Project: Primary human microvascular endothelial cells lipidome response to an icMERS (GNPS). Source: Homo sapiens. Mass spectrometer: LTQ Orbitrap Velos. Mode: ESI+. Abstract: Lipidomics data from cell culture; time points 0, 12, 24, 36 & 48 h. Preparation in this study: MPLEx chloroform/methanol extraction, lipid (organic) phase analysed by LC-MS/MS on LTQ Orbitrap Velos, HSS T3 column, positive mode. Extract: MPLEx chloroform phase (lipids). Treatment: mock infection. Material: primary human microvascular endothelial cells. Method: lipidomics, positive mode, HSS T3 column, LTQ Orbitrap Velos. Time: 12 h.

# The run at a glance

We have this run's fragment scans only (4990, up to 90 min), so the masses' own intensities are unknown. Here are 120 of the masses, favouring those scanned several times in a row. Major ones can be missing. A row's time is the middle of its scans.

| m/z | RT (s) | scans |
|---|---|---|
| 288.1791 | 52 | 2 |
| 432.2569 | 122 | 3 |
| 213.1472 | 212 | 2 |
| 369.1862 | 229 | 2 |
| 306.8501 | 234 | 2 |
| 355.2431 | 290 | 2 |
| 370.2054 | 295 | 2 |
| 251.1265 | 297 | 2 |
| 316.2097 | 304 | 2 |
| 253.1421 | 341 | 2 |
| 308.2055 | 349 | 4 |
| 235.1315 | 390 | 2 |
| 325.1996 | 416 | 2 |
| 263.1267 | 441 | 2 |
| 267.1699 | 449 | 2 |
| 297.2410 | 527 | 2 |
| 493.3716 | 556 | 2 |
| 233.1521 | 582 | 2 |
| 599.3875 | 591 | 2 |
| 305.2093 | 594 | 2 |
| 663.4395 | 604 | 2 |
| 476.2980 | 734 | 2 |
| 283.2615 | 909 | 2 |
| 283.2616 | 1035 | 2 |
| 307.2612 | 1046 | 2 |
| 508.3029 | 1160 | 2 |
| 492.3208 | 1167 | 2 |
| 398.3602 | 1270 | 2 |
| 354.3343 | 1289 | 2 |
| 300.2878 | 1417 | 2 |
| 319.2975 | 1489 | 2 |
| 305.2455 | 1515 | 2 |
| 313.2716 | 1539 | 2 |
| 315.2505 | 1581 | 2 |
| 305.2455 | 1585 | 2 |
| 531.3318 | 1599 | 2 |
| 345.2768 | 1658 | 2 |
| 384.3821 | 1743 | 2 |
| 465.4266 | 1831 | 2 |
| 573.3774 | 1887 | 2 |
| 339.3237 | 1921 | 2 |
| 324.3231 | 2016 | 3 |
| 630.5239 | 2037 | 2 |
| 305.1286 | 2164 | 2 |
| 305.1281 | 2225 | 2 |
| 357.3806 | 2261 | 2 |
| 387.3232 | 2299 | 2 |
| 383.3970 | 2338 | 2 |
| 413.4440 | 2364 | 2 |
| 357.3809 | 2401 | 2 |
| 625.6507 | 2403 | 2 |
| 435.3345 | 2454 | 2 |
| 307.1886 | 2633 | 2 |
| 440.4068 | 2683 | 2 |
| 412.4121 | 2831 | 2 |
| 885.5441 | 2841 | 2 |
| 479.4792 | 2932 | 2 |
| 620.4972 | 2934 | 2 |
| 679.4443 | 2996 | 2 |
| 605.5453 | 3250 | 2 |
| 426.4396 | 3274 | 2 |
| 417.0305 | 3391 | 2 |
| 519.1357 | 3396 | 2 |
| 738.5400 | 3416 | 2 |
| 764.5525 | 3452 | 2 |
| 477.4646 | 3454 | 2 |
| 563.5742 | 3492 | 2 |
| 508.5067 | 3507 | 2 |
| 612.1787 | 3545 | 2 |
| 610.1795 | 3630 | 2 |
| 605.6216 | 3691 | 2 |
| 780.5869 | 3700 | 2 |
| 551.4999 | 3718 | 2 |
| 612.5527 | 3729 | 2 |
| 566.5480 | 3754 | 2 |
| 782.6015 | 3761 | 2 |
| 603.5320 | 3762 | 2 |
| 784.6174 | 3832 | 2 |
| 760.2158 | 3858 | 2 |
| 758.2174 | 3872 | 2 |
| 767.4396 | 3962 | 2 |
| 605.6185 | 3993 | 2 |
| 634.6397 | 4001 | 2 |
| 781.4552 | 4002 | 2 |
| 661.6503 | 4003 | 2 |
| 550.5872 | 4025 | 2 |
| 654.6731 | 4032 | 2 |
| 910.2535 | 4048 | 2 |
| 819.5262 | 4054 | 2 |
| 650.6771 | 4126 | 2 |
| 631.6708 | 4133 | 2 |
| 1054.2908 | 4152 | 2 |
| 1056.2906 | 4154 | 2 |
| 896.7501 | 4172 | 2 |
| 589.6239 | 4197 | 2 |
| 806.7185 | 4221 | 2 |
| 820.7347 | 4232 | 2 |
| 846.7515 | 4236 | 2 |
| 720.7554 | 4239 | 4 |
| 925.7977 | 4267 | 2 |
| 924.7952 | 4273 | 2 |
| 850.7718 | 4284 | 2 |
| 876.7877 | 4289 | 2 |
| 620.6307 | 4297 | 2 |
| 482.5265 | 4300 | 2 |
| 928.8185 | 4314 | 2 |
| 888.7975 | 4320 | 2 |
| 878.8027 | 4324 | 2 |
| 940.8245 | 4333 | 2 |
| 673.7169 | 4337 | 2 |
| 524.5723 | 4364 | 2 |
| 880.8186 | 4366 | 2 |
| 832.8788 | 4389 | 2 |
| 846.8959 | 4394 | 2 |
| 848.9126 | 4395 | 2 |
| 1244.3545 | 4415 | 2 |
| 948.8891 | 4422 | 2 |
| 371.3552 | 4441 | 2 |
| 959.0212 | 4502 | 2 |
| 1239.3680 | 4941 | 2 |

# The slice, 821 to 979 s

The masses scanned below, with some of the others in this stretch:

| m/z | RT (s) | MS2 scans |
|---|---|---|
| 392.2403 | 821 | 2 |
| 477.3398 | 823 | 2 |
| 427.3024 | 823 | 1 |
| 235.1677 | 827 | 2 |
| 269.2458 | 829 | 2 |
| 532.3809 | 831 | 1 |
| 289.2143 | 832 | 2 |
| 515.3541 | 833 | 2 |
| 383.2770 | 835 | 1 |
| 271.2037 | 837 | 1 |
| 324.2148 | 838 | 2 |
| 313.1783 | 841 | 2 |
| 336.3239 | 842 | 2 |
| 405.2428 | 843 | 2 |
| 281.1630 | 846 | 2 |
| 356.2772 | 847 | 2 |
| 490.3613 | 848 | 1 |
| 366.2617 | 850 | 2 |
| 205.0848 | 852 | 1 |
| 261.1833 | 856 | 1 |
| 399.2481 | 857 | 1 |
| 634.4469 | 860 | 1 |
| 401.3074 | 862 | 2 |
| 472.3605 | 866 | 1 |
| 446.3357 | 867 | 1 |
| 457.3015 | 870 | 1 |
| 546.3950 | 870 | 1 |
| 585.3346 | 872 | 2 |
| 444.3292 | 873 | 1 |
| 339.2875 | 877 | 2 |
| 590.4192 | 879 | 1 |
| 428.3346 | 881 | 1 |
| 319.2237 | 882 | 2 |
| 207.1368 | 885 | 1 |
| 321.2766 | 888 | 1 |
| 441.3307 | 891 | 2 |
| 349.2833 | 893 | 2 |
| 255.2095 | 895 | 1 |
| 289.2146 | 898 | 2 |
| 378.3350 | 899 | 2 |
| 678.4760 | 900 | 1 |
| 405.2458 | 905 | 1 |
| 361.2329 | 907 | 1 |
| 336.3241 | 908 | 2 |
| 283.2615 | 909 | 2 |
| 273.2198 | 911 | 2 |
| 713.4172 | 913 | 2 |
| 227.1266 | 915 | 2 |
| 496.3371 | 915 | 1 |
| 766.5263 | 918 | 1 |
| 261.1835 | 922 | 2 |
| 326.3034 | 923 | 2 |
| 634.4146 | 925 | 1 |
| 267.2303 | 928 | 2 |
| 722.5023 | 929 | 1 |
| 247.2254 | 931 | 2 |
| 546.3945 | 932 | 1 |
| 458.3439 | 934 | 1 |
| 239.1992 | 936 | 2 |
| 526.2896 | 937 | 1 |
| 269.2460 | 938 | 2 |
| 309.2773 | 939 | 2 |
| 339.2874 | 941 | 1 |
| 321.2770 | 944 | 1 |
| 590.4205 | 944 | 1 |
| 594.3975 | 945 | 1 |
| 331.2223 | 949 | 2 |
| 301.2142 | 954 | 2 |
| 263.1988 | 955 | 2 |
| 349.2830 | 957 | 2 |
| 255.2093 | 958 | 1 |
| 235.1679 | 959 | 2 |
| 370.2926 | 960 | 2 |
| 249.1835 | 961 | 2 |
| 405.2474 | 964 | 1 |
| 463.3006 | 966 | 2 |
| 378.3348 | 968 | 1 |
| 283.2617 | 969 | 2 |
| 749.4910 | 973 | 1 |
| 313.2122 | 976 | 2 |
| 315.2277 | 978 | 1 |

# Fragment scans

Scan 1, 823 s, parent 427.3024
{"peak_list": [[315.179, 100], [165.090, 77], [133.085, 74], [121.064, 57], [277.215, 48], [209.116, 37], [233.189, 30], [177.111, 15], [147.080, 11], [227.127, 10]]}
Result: [M+H]+ of C24H42O6; best candidate, uncertain: CC(C)(C)CC(C)(C)c1ccc(OCCOCCOCCOCCOCCO)cc1. Estimated probability 0.69. Likely class: Benzene and substituted derivatives.
Peak assignments:
- 121.064: C8H9O+
- 147.080: C10H11O+
- 165.090: C10H13O2+
- 209.116: C12H17O3+
- 227.127: C12H19O4+
- 233.189: C16H25O+ loss of C8H18O5
- 277.215: C18H29O2+ loss of C6H14O4
- 315.179: C16H27O6+ loss of C8H16
Ranked candidates for C24H42O6 [M+H]+:
- CC(C)(C)CC(C)(C)c1ccc(OCCOCCOCCOCCOCCO)cc1 (69%)
- CCCCCC(C)(C)c1ccc(OCCOCCOCCOCCOCCO)cc1 (4%)
- something else (27%)

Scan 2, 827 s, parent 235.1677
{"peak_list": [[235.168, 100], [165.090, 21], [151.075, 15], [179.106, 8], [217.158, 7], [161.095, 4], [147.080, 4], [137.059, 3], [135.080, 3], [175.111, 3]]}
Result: Ion C15H23O2+, likely [M+H]+ of C15H22O2; structure open. Estimated probability 0.97. Likely class: Organooxygen compounds.
Peak assignments:
- 135.080: C9H11O+ loss of C6H12O
- 137.059: C8H9O2+ loss of C7H14
- 147.080: C10H11O+ loss of C5H12O
- 151.075: C9H11O2+ loss of C6H12
- 161.095: C11H13O+ loss of C4H10O
- 165.090: C10H13O2+ loss of C5H10
- 175.111: C12H15O+ loss of C3H8O
- 179.106: C11H15O2+ loss of C4H8
- 217.158: C15H21O+ loss of H2O
- 235.168: C15H23O2+ (precursor)

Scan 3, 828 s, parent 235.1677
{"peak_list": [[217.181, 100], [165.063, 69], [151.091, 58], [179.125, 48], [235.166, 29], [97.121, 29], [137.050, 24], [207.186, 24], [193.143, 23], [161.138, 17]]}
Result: Tentative composition C15H23O2+. Some main peaks are unassigned, so the spectrum may be mixed.

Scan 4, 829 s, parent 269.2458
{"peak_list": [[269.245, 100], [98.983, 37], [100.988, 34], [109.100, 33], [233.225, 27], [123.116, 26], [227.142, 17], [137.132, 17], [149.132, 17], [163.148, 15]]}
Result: Composition C17H33O2+; not identified further. Estimated probability 0.98.
Peak assignments:
- 109.100: C8H13+ loss of C9H20O2
- 123.116: C9H15+ loss of C8H18O2
- 137.132: C10H17+ loss of C7H16O2
- 233.225: C17H29+ loss of 2 H2O
- 269.245: C17H33O2+ (precursor)

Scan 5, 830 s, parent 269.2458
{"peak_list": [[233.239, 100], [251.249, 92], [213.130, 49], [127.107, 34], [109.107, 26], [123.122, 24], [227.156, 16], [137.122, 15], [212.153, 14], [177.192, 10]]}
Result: Composition C17H33O2+; not identified further. A better scan would help confirm this. Some main peaks are unassigned, so the spectrum may be mixed.

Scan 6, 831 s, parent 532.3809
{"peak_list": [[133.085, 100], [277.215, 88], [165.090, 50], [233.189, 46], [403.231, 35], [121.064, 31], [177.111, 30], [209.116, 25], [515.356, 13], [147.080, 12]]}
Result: Likely CC(C)(C)CC(C)(C)c1ccc(OCCOCCOCCOCCOCCOCCOCCO)cc1 (C28H50O8, [M+NH4]+). Estimated probability 0.74. Likely class: Benzene and substituted derivatives.
Peak assignments:
- 121.064: C8H9O+
- 147.080: C10H11O+
- 165.090: C10H13O2+
- 209.116: C12H17O3+
- 233.189: C16H25O+ from *CCOc1ccc(C(C)(C)CC(C)(C)C)cc1
- 277.215: C18H29O2+ from *CCOCCOc1ccc(C(C)(C)CC(C)(C)C)cc1
- 403.231: C20H35O8+ from *c1ccc(OCCOCCOCCOCCOCCOCCOCCO)cc1
- 515.356: C28H51O8+ loss of NH3
Ranked candidates for C28H50O8 [M+NH4]+:
- CC(C)(C)CC(C)(C)c1ccc(OCCOCCOCCOCCOCCOCCOCCO)cc1 (74%)
- something else (26%)

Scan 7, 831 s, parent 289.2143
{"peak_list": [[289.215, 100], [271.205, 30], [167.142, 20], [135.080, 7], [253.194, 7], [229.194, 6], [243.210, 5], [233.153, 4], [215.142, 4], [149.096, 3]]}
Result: Composition C19H29O2+; not identified further. Estimated probability 1.00.
Peak assignments:
- 135.080: C9H11O+ loss of C10H18O
- 149.096: C10H13O+ loss of C9H16O
- 167.142: C11H19O+ loss of C8H10O
- 215.142: C15H19O+ loss of C4H10O
- 229.194: C17H25+ loss of C2H4O2
- 233.153: C15H21O2+ loss of C4H8
- 243.210: C18H27+ loss of CH2O2
- 253.194: C19H25+ loss of 2 H2O
- 271.205: C19H27O+ loss of H2O
- 289.215: C19H29O2+ (precursor)

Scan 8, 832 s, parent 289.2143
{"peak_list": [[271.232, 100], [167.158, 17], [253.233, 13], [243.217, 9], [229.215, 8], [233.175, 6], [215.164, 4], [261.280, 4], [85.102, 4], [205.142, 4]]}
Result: Composition C19H29O2+; not identified further. A better scan would help confirm this. Some main peaks are unassigned, so the spectrum may be mixed.

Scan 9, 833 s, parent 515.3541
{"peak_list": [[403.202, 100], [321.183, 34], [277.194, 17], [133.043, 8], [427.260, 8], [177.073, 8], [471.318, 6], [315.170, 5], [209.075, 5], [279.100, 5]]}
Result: Composition C28H51O8+; not identified further. A better scan would help confirm this. Some main peaks are unassigned, so the spectrum may be mixed.

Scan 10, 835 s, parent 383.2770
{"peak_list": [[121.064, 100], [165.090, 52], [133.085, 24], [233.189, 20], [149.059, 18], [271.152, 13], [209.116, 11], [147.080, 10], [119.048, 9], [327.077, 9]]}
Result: Likely Triton X-45(n=4), CC(C)(C)CC(C)(C)c1ccc(OCCOCCOCCOCCO)cc1 (C22H38O5, [M+H]+). Estimated probability 0.75. Likely class: Benzene and substituted derivatives.
Peak assignments:
- 119.048: C8H7O+
- 121.064: C8H9O+
- 147.080: C10H11O+
- 149.059: C9H9O2+
- 165.090: C10H13O2+
- 209.116: C12H17O3+ loss of C10H22O2
- 233.189: C16H25O+ from *CCOc1ccc(C(C)(C)CC(C)(C)C)cc1
- 271.152: C14H23O5+ from *c1ccc(OCCOCCOCCOCCO)cc1
Ranked candidates for C22H38O5 [M+H]+:
- Triton X-45(n=4), CC(C)(C)CC(C)(C)c1ccc(OCCOCCOCCOCCO)cc1 (75%)
- something else (25%)

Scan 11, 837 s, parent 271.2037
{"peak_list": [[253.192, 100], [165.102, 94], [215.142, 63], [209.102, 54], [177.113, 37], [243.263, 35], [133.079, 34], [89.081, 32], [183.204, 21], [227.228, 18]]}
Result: Mass differences fit C4H8 to 215.142.

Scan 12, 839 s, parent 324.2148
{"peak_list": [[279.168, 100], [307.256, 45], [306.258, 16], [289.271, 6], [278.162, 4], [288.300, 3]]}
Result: Tentative composition C18H30NO4+. A better scan would help confirm this. Some main peaks are unassigned, so the spectrum may be mixed.

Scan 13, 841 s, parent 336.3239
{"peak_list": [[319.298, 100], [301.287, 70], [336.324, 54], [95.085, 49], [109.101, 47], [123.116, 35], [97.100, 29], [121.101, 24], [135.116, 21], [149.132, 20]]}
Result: Tentatively the lipid FA 22:2 amide (C22H41NO, [M+H]+). Estimated probability 0.80.
Peak assignments:
- 95.085: C7H11+
- 97.100: C7H13+
- 109.101: C8H13+
- 121.101: C9H13+
- 123.116: C9H15+
- 135.116: C10H15+
- 149.132: C11H17+ loss of C11H25NO
- 301.287: C22H37+ loss of H2O + NH3
- 319.298: C22H39O+ loss of NH3
- 336.324: C22H42NO+ (precursor)

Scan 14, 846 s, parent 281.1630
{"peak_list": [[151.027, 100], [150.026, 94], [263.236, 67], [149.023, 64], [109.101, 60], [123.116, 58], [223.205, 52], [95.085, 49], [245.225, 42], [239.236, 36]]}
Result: Low-mass fragments fit 123.116 C9H15+, 109.101 C8H13+, 95.085 C7H11+.

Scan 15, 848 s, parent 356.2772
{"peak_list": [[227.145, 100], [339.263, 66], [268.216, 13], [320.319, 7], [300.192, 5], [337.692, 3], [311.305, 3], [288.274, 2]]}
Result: Composition C20H38NO4+; not identified further. A better scan would help confirm this. Some main peaks are unassigned, so the spectrum may be mixed.

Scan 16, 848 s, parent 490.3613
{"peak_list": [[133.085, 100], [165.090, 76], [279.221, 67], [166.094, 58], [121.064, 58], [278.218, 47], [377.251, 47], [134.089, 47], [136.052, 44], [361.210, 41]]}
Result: Low-mass fragments fit 133.085 C6H13O3+, 121.064 C8H9O+. Possible markers: 133.085 (polyethylene glycol unit).

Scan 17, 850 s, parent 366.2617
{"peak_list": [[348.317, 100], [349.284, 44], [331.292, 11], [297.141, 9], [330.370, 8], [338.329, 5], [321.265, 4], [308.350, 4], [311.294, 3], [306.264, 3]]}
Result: Tentative composition C21H36NO4+. Some main peaks are unassigned, so the spectrum may be mixed.

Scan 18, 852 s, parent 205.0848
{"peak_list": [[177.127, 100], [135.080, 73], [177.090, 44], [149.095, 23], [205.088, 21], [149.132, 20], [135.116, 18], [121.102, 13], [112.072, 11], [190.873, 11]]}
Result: Tentative composition C12H13O3+.

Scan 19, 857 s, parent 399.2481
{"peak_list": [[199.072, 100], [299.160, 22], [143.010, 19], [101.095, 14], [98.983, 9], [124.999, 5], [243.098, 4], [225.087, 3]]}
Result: C18H39O7P, seen as [M+H]+. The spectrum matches Tri(butoxyethyl)phosphate, CCCCOCCOP(=O)(OCCOCCCC)OCCOCCCC (MSI level 2). Regioisomers cannot be ruled out by MS2. (Organic acids and derivatives / Organic phosphoric acids and derivatives).
Peak assignments:
- 98.983: H4O4P+
- 101.095: C6H13O+ from *CCOCCCC
- 124.999: C2H6O4P+
- 143.010: C2H8O5P+
- 199.072: C6H16O5P+
- 225.087: C8H18O5P+ loss of C10H22O2
- 243.098: C8H20O6P+ loss of C10H20O
- 299.160: C12H28O6P+ from *OP(=O)(OCCOCCCC)OCCOCCCC

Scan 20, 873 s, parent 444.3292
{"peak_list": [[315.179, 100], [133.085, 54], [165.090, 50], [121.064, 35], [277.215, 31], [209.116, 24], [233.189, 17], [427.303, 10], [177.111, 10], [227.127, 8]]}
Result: Composition C24H46NO6+; not identified further. Estimated probability 1.00. Likely class: Benzene and substituted derivatives.
Peak assignments:
- 121.064: C8H9O+
- 165.090: C10H13O2+
- 209.116: C12H17O3+
- 227.127: C12H19O4+
- 233.189: C16H25O+
- 315.179: C16H27O6+ loss of C8H19N
- 427.303: C24H43O6+ loss of NH3

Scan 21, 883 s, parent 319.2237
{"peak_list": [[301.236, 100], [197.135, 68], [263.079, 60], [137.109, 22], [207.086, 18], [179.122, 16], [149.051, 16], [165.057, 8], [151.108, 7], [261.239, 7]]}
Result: Tentative composition C20H31O3+. A better scan would help confirm this. Some main peaks are unassigned, so the spectrum may be mixed.

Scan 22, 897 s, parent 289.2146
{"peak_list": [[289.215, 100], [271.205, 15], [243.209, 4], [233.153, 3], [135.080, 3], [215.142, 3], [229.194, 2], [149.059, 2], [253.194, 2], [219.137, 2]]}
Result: Composition C19H29O2+; not identified further. Estimated probability 1.00.
Peak assignments:
- 135.080: C9H11O+ loss of C10H18O
- 149.059: C9H9O2+ loss of C10H20
- 215.142: C15H19O+ loss of C4H10O
- 219.137: C14H19O2+ loss of C5H10
- 229.194: C17H25+ loss of C2H4O2
- 233.153: C15H21O2+ loss of C4H8
- 243.209: C18H27+ loss of CH2O2
- 253.194: C19H25+ loss of 2 H2O
- 271.205: C19H27O+ loss of H2O
- 289.215: C19H29O2+ (precursor)

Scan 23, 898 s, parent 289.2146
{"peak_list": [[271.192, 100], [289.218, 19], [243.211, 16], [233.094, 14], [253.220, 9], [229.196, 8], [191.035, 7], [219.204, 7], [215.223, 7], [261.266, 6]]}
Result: Composition C19H29O2+; not identified further. A better scan would help confirm this. Some main peaks are unassigned, so the spectrum may be mixed.

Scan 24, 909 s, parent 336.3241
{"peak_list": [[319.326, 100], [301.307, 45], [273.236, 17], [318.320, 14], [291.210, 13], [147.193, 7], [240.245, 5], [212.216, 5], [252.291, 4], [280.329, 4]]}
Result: Composition C22H42NO+; not identified further. A better scan would help confirm this.

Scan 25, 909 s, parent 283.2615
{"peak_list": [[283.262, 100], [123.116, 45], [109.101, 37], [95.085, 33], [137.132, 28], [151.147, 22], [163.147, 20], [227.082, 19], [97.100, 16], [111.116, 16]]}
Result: Ion C18H35O2+, likely [M+H]+ of C18H34O2; structure open. Estimated probability 0.91.
Peak assignments:
- 95.085: C7H11+ loss of C11H24O2
- 97.100: C7H13+ loss of C11H22O2
- 109.101: C8H13+ loss of C10H22O2
- 111.116: C8H15+ loss of C10H20O2
- 123.116: C9H15+ loss of C9H20O2
- 137.132: C10H17+ loss of C8H18O2
- 151.147: C11H19+ loss of C7H16O2
- 283.262: C18H35O2+ (precursor)

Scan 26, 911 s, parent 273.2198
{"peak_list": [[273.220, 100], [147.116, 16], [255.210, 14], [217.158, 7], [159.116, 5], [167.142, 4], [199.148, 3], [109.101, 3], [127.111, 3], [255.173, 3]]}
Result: Composition C19H29O+; not identified further. Estimated probability 1.00.
Peak assignments:
- 109.101: C8H13+ loss of C11H16O
- 127.111: C8H15O+ loss of C11H14
- 147.116: C11H15+ loss of C8H14O
- 159.116: C12H15+ loss of C7H14O
- 167.142: C11H19O+ loss of C8H10
- 199.148: C15H19+ loss of C4H10O
- 217.158: C15H21O+ loss of C4H8
- 255.210: C19H27+ loss of H2O
- 273.220: C19H29O+ (precursor)

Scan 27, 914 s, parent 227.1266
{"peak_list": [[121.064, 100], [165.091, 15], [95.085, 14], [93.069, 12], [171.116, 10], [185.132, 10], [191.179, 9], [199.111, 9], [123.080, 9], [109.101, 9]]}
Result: Ion C12H19O4+, likely [M+H]+ of C12H18O4; structure open. Estimated probability 0.96.
Peak assignments:
- 93.069: C7H9+ loss of C5H10O4
- 95.085: C7H11+ loss of C5H8O4
- 109.101: C8H13+ loss of C4H6O4
- 121.064: C8H9O+ loss of C4H10O3
- 123.080: C8H11O+ loss of C4H8O3
- 165.091: C10H13O2+ loss of C2H6O2
Ranked candidates for C12H18O4 [M+H]+:
- 2-[2-(2-phenoxyethoxy)ethoxy]ethanol, OCCOCCOCCOc1ccccc1 (18%)
- something else (82%)

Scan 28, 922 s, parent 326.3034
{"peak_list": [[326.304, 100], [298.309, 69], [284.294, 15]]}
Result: Composition C20H40NO2+; not identified further. Estimated probability 1.00.
Peak assignments:
- 284.294: C18H38NO+ loss of C2H2O
- 298.309: C19H40NO+ loss of CO
- 326.304: C20H40NO2+ (precursor)

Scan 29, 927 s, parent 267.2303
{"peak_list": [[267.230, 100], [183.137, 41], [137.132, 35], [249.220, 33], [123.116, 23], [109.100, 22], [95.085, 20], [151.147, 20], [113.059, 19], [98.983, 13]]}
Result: Ion C17H31O2+, likely [M+H]+ of C17H30O2; structure open. Estimated probability 0.75.
Peak assignments:
- 95.085: C7H11+ loss of C10H20O2
- 109.100: C8H13+ loss of C9H18O2
- 113.059: C6H9O2+ loss of C11H22
- 123.116: C9H15+ loss of C8H16O2
- 137.132: C10H17+ loss of C7H14O2
- 151.147: C11H19+ loss of C6H12O2
- 183.137: C11H19O2+ loss of C6H12
- 249.220: C17H29O+ loss of H2O
- 267.230: C17H31O2+ (precursor)
Ranked candidates for C17H30O2 [M+H]+:
- 4-dodecyl-2-methyl-2H-furan-5-one, CCCCCCCCCCCCC1=CC(C)OC1=O (22%)
- Capensifuranone, CCCC(C)CC(C)CC(C)C1OC(=O)C(C)=C1C (7%)
- 2-heptyl-4-hexyl-2H-furan-5-one, CCCCCCCC1C=C(CCCCCC)C(=O)O1 (6%)
- something else (65%)

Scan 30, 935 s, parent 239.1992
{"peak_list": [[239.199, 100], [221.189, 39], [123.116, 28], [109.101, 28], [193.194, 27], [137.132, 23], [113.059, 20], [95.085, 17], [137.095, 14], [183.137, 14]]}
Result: Ion C15H27O2+, likely [M+H]+ of C15H26O2; structure open. Estimated probability 0.95.
Peak assignments:
- 95.085: C7H11+ loss of C8H16O2
- 109.101: C8H13+ loss of C7H14O2
- 113.059: C6H9O2+ loss of C9H18
- 123.116: C9H15+ loss of C6H12O2
- 137.095: C9H13O+ loss of C6H14O
- 137.132: C10H17+ loss of C5H10O2
- 183.137: C11H19O2+ loss of C4H8
- 193.194: C14H25+ loss of CH2O2
- 221.189: C15H25O+ loss of H2O
- 239.199: C15H27O2+ (precursor)

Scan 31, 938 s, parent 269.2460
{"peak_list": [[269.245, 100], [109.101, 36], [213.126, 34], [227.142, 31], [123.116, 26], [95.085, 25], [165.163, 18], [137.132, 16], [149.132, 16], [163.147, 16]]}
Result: Composition C17H33O2+; not identified further. Estimated probability 0.98.
Peak assignments:
- 95.085: C7H11+ loss of C10H22O2
- 109.101: C8H13+ loss of C9H20O2
- 123.116: C9H15+ loss of C8H18O2
- 137.132: C10H17+ loss of C7H16O2
- 165.163: C12H21+ loss of C5H12O2
- 269.245: C17H33O2+ (precursor)

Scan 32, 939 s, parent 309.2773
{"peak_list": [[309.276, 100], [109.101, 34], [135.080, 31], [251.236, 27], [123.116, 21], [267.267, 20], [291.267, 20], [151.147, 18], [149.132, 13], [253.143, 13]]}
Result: Composition C20H37O2+; not identified further. Estimated probability 1.00.
Peak assignments:
- 109.101: C8H13+
- 123.116: C9H15+ loss of C11H22O2
- 135.080: C9H11O+
- 149.132: C11H17+ loss of C9H20O2
- 151.147: C11H19+ loss of C9H18O2
- 251.236: C17H31O+ loss of C3H6O
- 267.267: C18H35O+ loss of C2H2O
- 291.267: C20H35O+ loss of H2O
- 309.276: C20H37O2+ (precursor)

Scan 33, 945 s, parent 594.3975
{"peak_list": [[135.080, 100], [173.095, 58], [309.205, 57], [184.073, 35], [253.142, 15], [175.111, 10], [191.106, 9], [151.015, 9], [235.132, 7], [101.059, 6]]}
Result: Ranked ion formulas (unconfirmed): C33H56NO8+, score 0.61. Assuming C33H56NO8+: assigned product ions: 309.205 C18H29O4+, 253.142 C14H21O4+, 235.132 C14H19O3+, 191.106 C12H15O2+, 175.111 C12H15O+, 173.095 C12H13O+, 135.080 C9H11O+, 101.059 C5H9O2+.

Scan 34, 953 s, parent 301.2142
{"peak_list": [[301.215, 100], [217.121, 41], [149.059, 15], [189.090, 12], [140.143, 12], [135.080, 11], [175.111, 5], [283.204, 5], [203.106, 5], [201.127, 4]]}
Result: Composition C20H29O2+; not identified further. Estimated probability 1.00.
Peak assignments:
- 135.080: C9H11O+ loss of C11H18O
- 149.059: C9H9O2+ loss of C11H20
- 175.111: C12H15O+ loss of C8H14O
- 189.090: C12H13O2+ loss of C8H16
- 201.127: C14H17O+ loss of C6H12O
- 203.106: C13H15O2+ loss of C7H14
- 217.121: C14H17O2+ loss of C6H12
- 283.204: C20H27O+ loss of H2O
- 301.215: C20H29O2+ (precursor)

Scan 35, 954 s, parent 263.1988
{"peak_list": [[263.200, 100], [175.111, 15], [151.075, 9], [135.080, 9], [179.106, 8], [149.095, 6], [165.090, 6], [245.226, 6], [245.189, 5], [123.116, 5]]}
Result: Composition C17H27O2+; not identified further. Estimated probability 0.99.
Peak assignments:
- 123.116: C9H15+ loss of C8H12O2
- 135.080: C9H11O+ loss of C8H16O
- 149.095: C10H13O+ loss of C7H14O
- 151.075: C9H11O2+ loss of C8H16
- 165.090: C10H13O2+ loss of C7H14
- 175.111: C12H15O+ loss of C5H12O
- 179.106: C11H15O2+ loss of C6H12
- 245.189: C17H25O+ loss of H2O
- 263.200: C17H27O2+ (precursor)

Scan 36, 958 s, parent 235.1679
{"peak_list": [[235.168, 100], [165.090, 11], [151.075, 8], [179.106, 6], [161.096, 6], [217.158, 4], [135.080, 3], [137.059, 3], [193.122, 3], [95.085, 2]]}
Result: Ion C15H23O2+, likely [M+H]+ of C15H22O2; structure open. Estimated probability 0.95. Likely class: Organooxygen compounds.
Peak assignments:
- 95.085: C7H11+ loss of C8H12O2
- 135.080: C9H11O+ loss of C6H12O
- 137.059: C8H9O2+ loss of C7H14
- 151.075: C9H11O2+ loss of C6H12
- 161.096: C11H13O+ loss of C4H10O
- 165.090: C10H13O2+ loss of C5H10
- 179.106: C11H15O2+ loss of C4H8
- 193.122: C12H17O2+ loss of C3H6
- 217.158: C15H21O+ loss of H2O
- 235.168: C15H23O2+ (precursor)

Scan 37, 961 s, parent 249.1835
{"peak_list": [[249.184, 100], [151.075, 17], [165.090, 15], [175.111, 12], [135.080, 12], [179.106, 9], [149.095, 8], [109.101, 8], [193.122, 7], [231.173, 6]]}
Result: Ion C16H25O2+, likely [M+H]+ of C16H24O2; structure open. Estimated probability 0.94.
Peak assignments:
- 109.101: C8H13+ loss of C8H12O2
- 135.080: C9H11O+ loss of C7H14O
- 149.095: C10H13O+ loss of C6H12O
- 151.075: C9H11O2+ loss of C7H14
- 165.090: C10H13O2+ loss of C6H12
- 175.111: C12H15O+ loss of C4H10O
- 179.106: C11H15O2+ loss of C5H10
- 193.122: C12H17O2+ loss of C4H8
- 231.173: C16H23O+ loss of H2O
- 249.184: C16H25O2+ (precursor)

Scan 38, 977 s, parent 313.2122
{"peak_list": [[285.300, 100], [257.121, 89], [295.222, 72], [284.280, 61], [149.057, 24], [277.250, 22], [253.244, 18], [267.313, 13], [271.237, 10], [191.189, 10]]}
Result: Tentative composition C19H30NaO2+. This ion alone may not settle the call.

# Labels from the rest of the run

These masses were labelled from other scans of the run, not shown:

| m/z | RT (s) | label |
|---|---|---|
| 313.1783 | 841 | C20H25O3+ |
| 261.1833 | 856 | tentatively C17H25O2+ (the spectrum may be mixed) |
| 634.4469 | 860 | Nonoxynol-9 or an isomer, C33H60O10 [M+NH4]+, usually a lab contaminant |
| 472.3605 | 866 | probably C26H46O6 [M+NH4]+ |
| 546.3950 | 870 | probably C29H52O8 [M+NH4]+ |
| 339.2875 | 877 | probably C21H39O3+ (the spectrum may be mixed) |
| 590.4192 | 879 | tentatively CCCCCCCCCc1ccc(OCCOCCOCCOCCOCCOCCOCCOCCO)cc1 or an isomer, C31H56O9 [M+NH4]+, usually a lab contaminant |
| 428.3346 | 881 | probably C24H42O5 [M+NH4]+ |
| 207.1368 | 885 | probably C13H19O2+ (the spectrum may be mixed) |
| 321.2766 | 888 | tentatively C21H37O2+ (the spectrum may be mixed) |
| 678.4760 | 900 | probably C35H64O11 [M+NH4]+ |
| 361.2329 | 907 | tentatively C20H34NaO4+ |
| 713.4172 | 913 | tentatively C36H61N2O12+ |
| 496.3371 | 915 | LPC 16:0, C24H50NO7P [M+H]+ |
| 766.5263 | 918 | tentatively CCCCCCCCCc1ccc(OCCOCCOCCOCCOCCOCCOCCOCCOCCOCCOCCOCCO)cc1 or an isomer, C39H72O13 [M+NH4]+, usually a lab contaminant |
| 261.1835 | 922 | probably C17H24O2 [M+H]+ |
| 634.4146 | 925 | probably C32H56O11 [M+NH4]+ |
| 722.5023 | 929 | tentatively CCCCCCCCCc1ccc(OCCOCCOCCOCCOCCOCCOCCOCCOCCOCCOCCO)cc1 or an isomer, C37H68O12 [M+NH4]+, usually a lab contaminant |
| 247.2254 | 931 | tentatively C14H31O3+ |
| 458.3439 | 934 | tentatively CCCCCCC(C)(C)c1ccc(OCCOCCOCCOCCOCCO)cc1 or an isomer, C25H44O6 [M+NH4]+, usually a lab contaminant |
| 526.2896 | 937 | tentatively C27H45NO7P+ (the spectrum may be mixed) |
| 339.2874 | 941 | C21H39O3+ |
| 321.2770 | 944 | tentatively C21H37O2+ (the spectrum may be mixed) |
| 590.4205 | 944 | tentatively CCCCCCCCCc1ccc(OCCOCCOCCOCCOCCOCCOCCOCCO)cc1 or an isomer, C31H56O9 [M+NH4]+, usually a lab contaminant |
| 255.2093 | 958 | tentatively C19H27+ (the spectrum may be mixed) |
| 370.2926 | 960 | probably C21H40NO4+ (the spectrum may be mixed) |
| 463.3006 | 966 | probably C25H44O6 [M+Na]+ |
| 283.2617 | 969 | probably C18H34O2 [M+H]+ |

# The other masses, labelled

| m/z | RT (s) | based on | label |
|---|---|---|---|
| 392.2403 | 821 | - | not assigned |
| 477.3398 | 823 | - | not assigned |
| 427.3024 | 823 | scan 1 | tentatively CC(C)(C)CC(C)(C)c1ccc(OCCOCCOCCOCCOCCO)cc1, C24H42O6 [M+H]+, usually a lab contaminant |
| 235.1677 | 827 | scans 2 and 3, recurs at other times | probably C15H22O2 [M+H]+ (perhaps background, or a peak's tail) |
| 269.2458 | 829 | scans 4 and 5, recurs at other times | C17H33O2+ (perhaps background, or a peak's tail) |
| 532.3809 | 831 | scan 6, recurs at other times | likely CC(C)(C)CC(C)(C)c1ccc(OCCOCCOCCOCCOCCOCCOCCO)cc1, C28H50O8 [M+NH4]+, usually a lab contaminant (perhaps background, or a peak's tail) |
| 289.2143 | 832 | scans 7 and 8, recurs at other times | C19H29O2+ (perhaps background, or a peak's tail) |
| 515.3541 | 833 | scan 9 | probably C28H51O8+ (the spectrum may be mixed) |
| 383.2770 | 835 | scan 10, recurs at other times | likely Triton X-45(n=4), C22H38O5 [M+H]+, usually a lab contaminant (perhaps background, or a peak's tail) |
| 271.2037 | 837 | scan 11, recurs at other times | not assigned (perhaps background, or a peak's tail) |
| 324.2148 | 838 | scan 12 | tentatively C18H30NO4+ (the spectrum may be mixed) |
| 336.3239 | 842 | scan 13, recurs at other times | tentatively FA 22:2 amide, C22H41NO [M+H]+, usually a lab contaminant (perhaps background, or a peak's tail) |
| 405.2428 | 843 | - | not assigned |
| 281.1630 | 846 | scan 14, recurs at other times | not assigned (perhaps background, or a peak's tail) |
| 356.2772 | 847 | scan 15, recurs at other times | probably C20H38NO4+ (the spectrum may be mixed) (perhaps background, or a peak's tail) |
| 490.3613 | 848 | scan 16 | not assigned |
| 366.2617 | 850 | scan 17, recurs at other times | tentatively C21H36NO4+ (the spectrum may be mixed) (perhaps background, or a peak's tail) |
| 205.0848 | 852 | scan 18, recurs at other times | tentatively C12H13O3+ (perhaps background, or a peak's tail) |
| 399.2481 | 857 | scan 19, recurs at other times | putatively Tri(butoxyethyl)phosphate, C18H39O7P [M+H]+, usually a lab contaminant (perhaps background, or a peak's tail) |
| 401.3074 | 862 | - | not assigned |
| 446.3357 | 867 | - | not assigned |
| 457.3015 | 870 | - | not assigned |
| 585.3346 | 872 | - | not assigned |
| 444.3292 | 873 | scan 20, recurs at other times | C24H46NO6+ (perhaps background, or a peak's tail) |
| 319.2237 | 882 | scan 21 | tentatively C20H31O3+ (the spectrum may be mixed) |
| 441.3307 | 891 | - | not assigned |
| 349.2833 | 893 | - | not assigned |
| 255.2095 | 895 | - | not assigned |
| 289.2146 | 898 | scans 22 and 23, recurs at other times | C19H29O2+ (perhaps background, or a peak's tail) |
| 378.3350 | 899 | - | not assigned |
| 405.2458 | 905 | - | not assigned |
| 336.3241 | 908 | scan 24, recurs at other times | probably C22H42NO+ (perhaps background, or a peak's tail) |
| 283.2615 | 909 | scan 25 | probably C18H34O2 [M+H]+ |
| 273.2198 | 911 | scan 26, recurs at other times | C19H29O+ (perhaps background, or a peak's tail) |
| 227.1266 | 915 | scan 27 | probably C12H18O4 [M+H]+ |
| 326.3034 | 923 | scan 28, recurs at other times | C20H40NO2+ (perhaps background, or a peak's tail) |
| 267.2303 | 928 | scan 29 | probably C17H30O2 [M+H]+ |
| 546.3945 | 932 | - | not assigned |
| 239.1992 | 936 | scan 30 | probably C15H26O2 [M+H]+ |
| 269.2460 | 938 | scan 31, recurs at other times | C17H33O2+ (perhaps background, or a peak's tail) |
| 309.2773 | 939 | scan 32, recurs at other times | C20H37O2+ (perhaps background, or a peak's tail) |
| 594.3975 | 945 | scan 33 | not assigned |
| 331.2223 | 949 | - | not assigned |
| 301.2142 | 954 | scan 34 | C20H29O2+ |
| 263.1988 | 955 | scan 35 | C17H27O2+ |
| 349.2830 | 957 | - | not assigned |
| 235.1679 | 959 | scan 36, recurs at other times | probably C15H22O2 [M+H]+ (perhaps background, or a peak's tail) |
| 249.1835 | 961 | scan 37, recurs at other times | probably C16H24O2 [M+H]+ (perhaps background, or a peak's tail) |
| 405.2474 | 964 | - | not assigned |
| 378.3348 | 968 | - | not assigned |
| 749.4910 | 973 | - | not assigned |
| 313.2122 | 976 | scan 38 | tentatively C19H30NaO2+ |
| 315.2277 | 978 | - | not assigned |